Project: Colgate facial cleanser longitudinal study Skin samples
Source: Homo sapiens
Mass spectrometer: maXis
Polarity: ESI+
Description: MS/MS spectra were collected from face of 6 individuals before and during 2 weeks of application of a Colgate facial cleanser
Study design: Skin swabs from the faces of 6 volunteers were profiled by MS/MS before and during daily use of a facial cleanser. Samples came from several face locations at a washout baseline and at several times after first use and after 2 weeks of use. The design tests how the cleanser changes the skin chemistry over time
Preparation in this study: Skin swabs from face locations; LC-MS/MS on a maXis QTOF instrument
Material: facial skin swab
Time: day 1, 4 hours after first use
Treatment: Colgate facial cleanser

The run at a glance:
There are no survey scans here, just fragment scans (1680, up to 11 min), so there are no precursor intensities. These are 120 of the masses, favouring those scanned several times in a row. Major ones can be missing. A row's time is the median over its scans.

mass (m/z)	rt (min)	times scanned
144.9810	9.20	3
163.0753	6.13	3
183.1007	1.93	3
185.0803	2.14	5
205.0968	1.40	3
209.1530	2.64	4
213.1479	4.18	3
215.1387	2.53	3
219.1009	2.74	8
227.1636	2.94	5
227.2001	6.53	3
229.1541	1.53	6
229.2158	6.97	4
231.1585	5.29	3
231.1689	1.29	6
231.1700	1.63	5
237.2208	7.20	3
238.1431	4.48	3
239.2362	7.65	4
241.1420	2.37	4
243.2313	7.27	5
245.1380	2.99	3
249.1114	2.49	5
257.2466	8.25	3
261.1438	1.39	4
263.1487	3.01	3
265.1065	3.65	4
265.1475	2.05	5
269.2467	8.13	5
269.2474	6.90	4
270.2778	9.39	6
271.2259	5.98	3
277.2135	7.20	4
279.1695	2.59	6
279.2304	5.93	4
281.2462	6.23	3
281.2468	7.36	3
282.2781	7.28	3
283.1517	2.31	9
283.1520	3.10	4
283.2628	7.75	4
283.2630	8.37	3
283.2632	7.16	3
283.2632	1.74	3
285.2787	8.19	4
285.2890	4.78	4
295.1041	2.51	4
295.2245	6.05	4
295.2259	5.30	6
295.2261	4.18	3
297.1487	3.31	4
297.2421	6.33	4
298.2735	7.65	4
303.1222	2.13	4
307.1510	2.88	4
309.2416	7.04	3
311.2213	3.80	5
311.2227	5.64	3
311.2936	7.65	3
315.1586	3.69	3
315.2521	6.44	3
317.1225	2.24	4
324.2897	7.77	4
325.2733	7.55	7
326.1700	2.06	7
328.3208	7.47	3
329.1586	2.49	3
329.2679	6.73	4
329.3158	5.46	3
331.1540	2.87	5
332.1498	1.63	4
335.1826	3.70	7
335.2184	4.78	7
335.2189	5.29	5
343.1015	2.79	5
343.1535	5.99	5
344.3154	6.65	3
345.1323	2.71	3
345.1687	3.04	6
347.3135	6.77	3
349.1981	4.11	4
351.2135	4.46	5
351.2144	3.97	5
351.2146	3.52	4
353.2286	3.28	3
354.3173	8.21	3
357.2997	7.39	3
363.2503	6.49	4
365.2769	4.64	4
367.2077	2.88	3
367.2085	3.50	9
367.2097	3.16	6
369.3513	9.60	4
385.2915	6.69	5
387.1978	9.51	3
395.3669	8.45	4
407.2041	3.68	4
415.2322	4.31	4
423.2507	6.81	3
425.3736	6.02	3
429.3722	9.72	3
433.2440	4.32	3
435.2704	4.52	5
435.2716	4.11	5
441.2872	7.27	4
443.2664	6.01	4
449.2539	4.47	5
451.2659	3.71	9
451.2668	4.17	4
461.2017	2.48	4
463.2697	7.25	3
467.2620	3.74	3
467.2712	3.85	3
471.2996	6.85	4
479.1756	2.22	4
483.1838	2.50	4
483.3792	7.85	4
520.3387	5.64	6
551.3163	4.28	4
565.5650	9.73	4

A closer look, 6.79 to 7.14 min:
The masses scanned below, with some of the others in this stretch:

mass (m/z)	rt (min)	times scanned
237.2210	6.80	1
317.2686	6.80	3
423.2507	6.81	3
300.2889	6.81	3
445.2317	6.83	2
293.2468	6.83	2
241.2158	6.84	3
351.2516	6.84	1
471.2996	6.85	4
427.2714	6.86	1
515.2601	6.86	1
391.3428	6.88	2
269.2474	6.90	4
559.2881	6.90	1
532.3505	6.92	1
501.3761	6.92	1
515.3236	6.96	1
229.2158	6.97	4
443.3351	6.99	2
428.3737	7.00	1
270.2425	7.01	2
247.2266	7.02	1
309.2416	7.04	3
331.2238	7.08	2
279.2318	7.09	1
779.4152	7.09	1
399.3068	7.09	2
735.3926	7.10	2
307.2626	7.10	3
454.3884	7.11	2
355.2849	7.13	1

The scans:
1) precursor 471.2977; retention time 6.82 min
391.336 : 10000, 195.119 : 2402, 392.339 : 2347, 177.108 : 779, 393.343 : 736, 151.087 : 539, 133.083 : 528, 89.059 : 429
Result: Ion formula probably C22H47O8S+. Another ion of the same compound would help confirm this. Some main peaks are unassigned, so the spectrum may be mixed.

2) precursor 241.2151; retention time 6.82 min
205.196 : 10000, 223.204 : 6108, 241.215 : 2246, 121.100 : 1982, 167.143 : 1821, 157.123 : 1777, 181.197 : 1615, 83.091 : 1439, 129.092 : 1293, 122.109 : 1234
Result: Losses from the precursor: H2O to 223.204. Fragments: 223.204 C15H27O+, 205.196 C15H25+, 167.143 C11H19O+, 121.100 C9H13+. Likely formula C15H28O2 ([M+H]+, ion C15H29O2+). Confidence 0.89.

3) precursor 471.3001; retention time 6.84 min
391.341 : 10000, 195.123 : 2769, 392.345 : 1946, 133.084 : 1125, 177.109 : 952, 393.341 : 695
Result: Losses from the precursor: SO3 to 391.341. Ion formula probably C22H47O8S+. Another ion of the same compound would help confirm this. Confidence 0.62.

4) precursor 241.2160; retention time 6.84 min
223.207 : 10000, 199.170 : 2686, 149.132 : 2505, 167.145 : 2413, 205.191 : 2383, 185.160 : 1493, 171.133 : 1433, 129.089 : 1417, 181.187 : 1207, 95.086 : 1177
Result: Losses from the precursor: H2O to 223.207, C3H6 to 199.170. Tentatively the lipid FA 15:1 (C15H28O2, [M+H]+).

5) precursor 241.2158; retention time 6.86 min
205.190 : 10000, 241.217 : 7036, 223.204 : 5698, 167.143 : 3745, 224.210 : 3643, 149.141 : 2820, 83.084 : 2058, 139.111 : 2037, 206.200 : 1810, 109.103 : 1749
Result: Composition C15H29O2+; not identified further. A better scan would help confirm this. Some main peaks are unassigned, so the spectrum may be mixed.

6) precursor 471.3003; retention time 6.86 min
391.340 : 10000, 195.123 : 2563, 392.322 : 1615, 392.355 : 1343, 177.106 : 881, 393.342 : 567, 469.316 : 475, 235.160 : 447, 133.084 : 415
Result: Tentatively CCCCCCCCCCCCCCOCCOCCOCCOCCOS(=O)(=O)O or a related isomer (C22H46O8S, [M+H]+). Confidence 0.63. Class: Organic sulfuric acids and derivatives. A better scan would help confirm this.

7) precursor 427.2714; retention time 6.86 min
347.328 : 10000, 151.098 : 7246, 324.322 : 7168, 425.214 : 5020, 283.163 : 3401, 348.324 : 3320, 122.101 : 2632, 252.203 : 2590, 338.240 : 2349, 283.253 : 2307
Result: Composition C20H43O7S+; not identified further. A better scan would help confirm this. Some main peaks are unassigned, so the spectrum may be mixed.

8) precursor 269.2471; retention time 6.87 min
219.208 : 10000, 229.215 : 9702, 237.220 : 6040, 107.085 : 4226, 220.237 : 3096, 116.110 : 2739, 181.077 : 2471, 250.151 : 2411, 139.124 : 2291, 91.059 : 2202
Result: Losses from the precursor: CH4O to 237.220. Composition C17H33O2+; not identified further. Some main peaks are unassigned, so the spectrum may be mixed.

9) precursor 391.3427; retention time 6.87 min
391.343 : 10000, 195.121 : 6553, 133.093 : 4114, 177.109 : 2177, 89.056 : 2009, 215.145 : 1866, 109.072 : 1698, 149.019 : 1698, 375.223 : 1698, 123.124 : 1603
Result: Ion formula probably C22H47O5+. A better scan would help confirm this. Some main peaks are unassigned, so the spectrum may be mixed.

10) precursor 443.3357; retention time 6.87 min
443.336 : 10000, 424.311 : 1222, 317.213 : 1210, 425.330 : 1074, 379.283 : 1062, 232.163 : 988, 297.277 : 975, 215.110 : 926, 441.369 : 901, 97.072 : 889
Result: Losses from the precursor: C6H10O4 to 297.277. Ion formula probably C23H48NaO6+. Another ion of the same compound would help confirm this.

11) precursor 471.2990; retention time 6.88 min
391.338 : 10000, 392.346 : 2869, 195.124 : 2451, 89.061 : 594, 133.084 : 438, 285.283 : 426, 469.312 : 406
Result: Composition C22H47O8S+; not identified further. A better scan would help confirm this. Some main peaks are unassigned, so the spectrum may be mixed.

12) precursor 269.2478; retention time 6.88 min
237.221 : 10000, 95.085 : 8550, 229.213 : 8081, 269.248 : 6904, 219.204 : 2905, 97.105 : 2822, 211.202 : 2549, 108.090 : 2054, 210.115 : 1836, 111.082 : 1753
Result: Losses from the precursor: CH4O to 237.221. Assigned product ions: 237.221 C16H29O+, 111.082 C7H11O+, 95.085 C7H11+. Likely formula C17H32O2 ([M+H]+, ion C17H33O2+).

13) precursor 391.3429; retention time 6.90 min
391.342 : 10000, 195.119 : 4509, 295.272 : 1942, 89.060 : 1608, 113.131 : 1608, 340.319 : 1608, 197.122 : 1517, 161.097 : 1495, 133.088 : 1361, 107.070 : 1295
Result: Ion formula probably C22H47O5+. A better scan would help confirm this.

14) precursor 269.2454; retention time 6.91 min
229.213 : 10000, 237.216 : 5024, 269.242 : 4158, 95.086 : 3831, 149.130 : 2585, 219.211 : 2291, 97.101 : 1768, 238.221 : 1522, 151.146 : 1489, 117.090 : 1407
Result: Fragments: 219.211 C16H27+, 117.090 C6H13O2+, 97.101 C7H13+, 95.086 C7H11+. Ion formula probably C17H33O2+. Some main peaks are unassigned, so the spectrum may be mixed.

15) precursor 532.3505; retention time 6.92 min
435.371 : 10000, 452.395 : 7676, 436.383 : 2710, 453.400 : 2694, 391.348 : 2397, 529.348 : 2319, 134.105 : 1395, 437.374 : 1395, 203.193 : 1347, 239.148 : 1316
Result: Losses from the precursor: SO3 to 452.395. Ion formula probably C24H54NO9S+. A better scan would help confirm this.

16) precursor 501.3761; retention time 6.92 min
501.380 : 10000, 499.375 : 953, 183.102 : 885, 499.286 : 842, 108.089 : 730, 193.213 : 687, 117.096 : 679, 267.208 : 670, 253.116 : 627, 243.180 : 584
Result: Ion formula probably C26H54NaO7+. Another ion of the same compound would help confirm this.

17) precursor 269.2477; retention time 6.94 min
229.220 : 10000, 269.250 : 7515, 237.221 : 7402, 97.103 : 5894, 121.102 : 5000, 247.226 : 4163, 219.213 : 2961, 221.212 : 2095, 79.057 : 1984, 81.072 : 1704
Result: Losses from the precursor: CH4O to 237.221. Formula: undetermined. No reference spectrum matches.

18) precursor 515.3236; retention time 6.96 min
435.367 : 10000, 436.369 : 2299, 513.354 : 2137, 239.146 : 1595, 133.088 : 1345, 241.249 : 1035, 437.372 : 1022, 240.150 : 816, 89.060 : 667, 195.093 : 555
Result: Losses from the precursor: SO3 to 435.367. Likely formula C24H50O9S ([M+H]+, ion C24H51O9S+). A better scan would help confirm this. Confidence 0.70.
Chance of each structure for C24H50O9S [M+H]+:
CCCCCCCCCCCCCCOCCOCCOCCOCCOCCOS(=O)(=O)O: 24%
other: 76%

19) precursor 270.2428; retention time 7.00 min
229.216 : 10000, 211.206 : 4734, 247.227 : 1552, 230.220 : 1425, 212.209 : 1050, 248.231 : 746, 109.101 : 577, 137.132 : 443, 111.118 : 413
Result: Peaks explained: 229.216 C14H29O2+, 211.206 C14H27O+. Ion formula probably C16H32NO2+. Confidence 0.84.

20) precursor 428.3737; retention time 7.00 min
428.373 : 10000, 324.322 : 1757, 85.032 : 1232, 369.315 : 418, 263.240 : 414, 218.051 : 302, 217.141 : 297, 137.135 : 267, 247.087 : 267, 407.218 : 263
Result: Ion formula probably C25H50NO4+.

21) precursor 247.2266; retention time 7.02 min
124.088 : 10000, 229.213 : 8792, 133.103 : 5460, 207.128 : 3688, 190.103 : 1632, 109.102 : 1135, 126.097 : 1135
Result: Ion formula probably C14H31O3+. A better scan would help confirm this.

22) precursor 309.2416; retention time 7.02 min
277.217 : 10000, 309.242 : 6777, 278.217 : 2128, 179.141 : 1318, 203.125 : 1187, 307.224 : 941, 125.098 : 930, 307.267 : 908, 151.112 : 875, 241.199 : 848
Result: Losses from the precursor: CH4O to 277.217. Likely formula C19H32O3 ([M+H]+, ion C19H33O3+). A better scan would help confirm this. Confidence 0.71.

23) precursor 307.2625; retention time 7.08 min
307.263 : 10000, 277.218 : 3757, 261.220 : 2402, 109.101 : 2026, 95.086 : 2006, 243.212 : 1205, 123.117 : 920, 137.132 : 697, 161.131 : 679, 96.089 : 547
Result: Losses from the precursor: C2H6O to 261.220. Fragments: 277.218 C18H29O2+, 261.220 C18H29O+, 109.101 C8H13+. Tentatively the lipid FA 18:3 ethyl ester (C20H34O2, [M+H]+). Confidence 0.54.

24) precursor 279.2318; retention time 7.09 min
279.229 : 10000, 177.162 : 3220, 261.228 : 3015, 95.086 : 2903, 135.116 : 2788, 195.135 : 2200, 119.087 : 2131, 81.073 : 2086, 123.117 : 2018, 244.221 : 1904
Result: Composition C18H31O2+; not identified further. A better scan would help confirm this.

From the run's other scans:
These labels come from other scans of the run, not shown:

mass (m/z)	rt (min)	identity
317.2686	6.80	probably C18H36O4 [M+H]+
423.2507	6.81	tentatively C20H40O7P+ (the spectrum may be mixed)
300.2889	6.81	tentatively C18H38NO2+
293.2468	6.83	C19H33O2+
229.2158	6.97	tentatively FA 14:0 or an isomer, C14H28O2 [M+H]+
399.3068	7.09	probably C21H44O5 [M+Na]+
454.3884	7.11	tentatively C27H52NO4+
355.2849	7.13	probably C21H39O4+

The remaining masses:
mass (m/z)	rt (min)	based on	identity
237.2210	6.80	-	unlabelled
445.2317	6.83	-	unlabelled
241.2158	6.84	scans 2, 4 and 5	tentatively FA 15:1, C15H28O2 [M+H]+
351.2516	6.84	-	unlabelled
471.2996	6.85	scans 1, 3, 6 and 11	tentatively CCCCCCCCCCCCCCOCCOCCOCCOCCOS(=O)(=O)O or an isomer, C22H46O8S [M+H]+, usually a lab contaminant
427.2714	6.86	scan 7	probably C20H43O7S+ (the spectrum may be mixed), in a PEG-type series, so probably a contaminant
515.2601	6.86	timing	probably [M+2Na-H]+ of the molecule that gives 471.2996 (tentatively CCCCCCCCCCCCCCOCCOCCOCCOCCOS(=O)(=O)O or an isomer), usually a lab contaminant
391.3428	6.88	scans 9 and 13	tentatively C22H47O5+ (the spectrum may be mixed)
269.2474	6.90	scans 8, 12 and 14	probably C17H32O2 [M+H]+
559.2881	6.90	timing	probably [M+2Na-H]+ of the molecule that gives 515.3236 (C24H50O9S), in a PEG-type series, so probably a contaminant
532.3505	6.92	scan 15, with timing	probably [M+NH4]+ of the molecule that gives 515.3236 (C24H50O9S), in a PEG-type series, so probably a contaminant
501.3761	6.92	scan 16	tentatively C26H54NaO7+
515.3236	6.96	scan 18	probably C24H50O9S [M+H]+, in a PEG-type series, so probably a contaminant
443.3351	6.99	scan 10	tentatively C23H48NaO6+
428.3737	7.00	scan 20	tentatively C25H50NO4+
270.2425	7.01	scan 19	tentatively C16H32NO2+
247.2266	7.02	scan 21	tentatively C14H31O3+
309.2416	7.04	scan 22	probably C19H32O3 [M+H]+
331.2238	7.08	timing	probably [M+Na]+ of the molecule that gives 309.2416 (C19H32O3)
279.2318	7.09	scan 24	probably C18H31O2+
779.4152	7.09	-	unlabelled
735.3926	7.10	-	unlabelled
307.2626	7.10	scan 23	tentatively FA 18:3 ethyl ester, C20H34O2 [M+H]+

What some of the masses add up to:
- At 6.85 min, 2 masses probably come from one molecule, tentatively CCCCCCCCCCCCCCOCCOCCOCCOCCOS(=O)(=O)O or an isomer (C22H46O8S), usually a lab contaminant: 471.2996 [M+H]+ and 515.2601 [M+2Na-H]+.
- At 6.96 min, 3 masses probably come from one molecule, C24H50O9S, in a PEG-type series, so probably a contaminant: 515.3236 [M+H]+, 532.3505 [M+NH4]+ and 559.2881 [M+2Na-H]+.
- At 7.04 min, 2 masses probably come from one molecule, C19H32O3: 309.2416 [M+H]+ and 331.2238 [M+Na]+.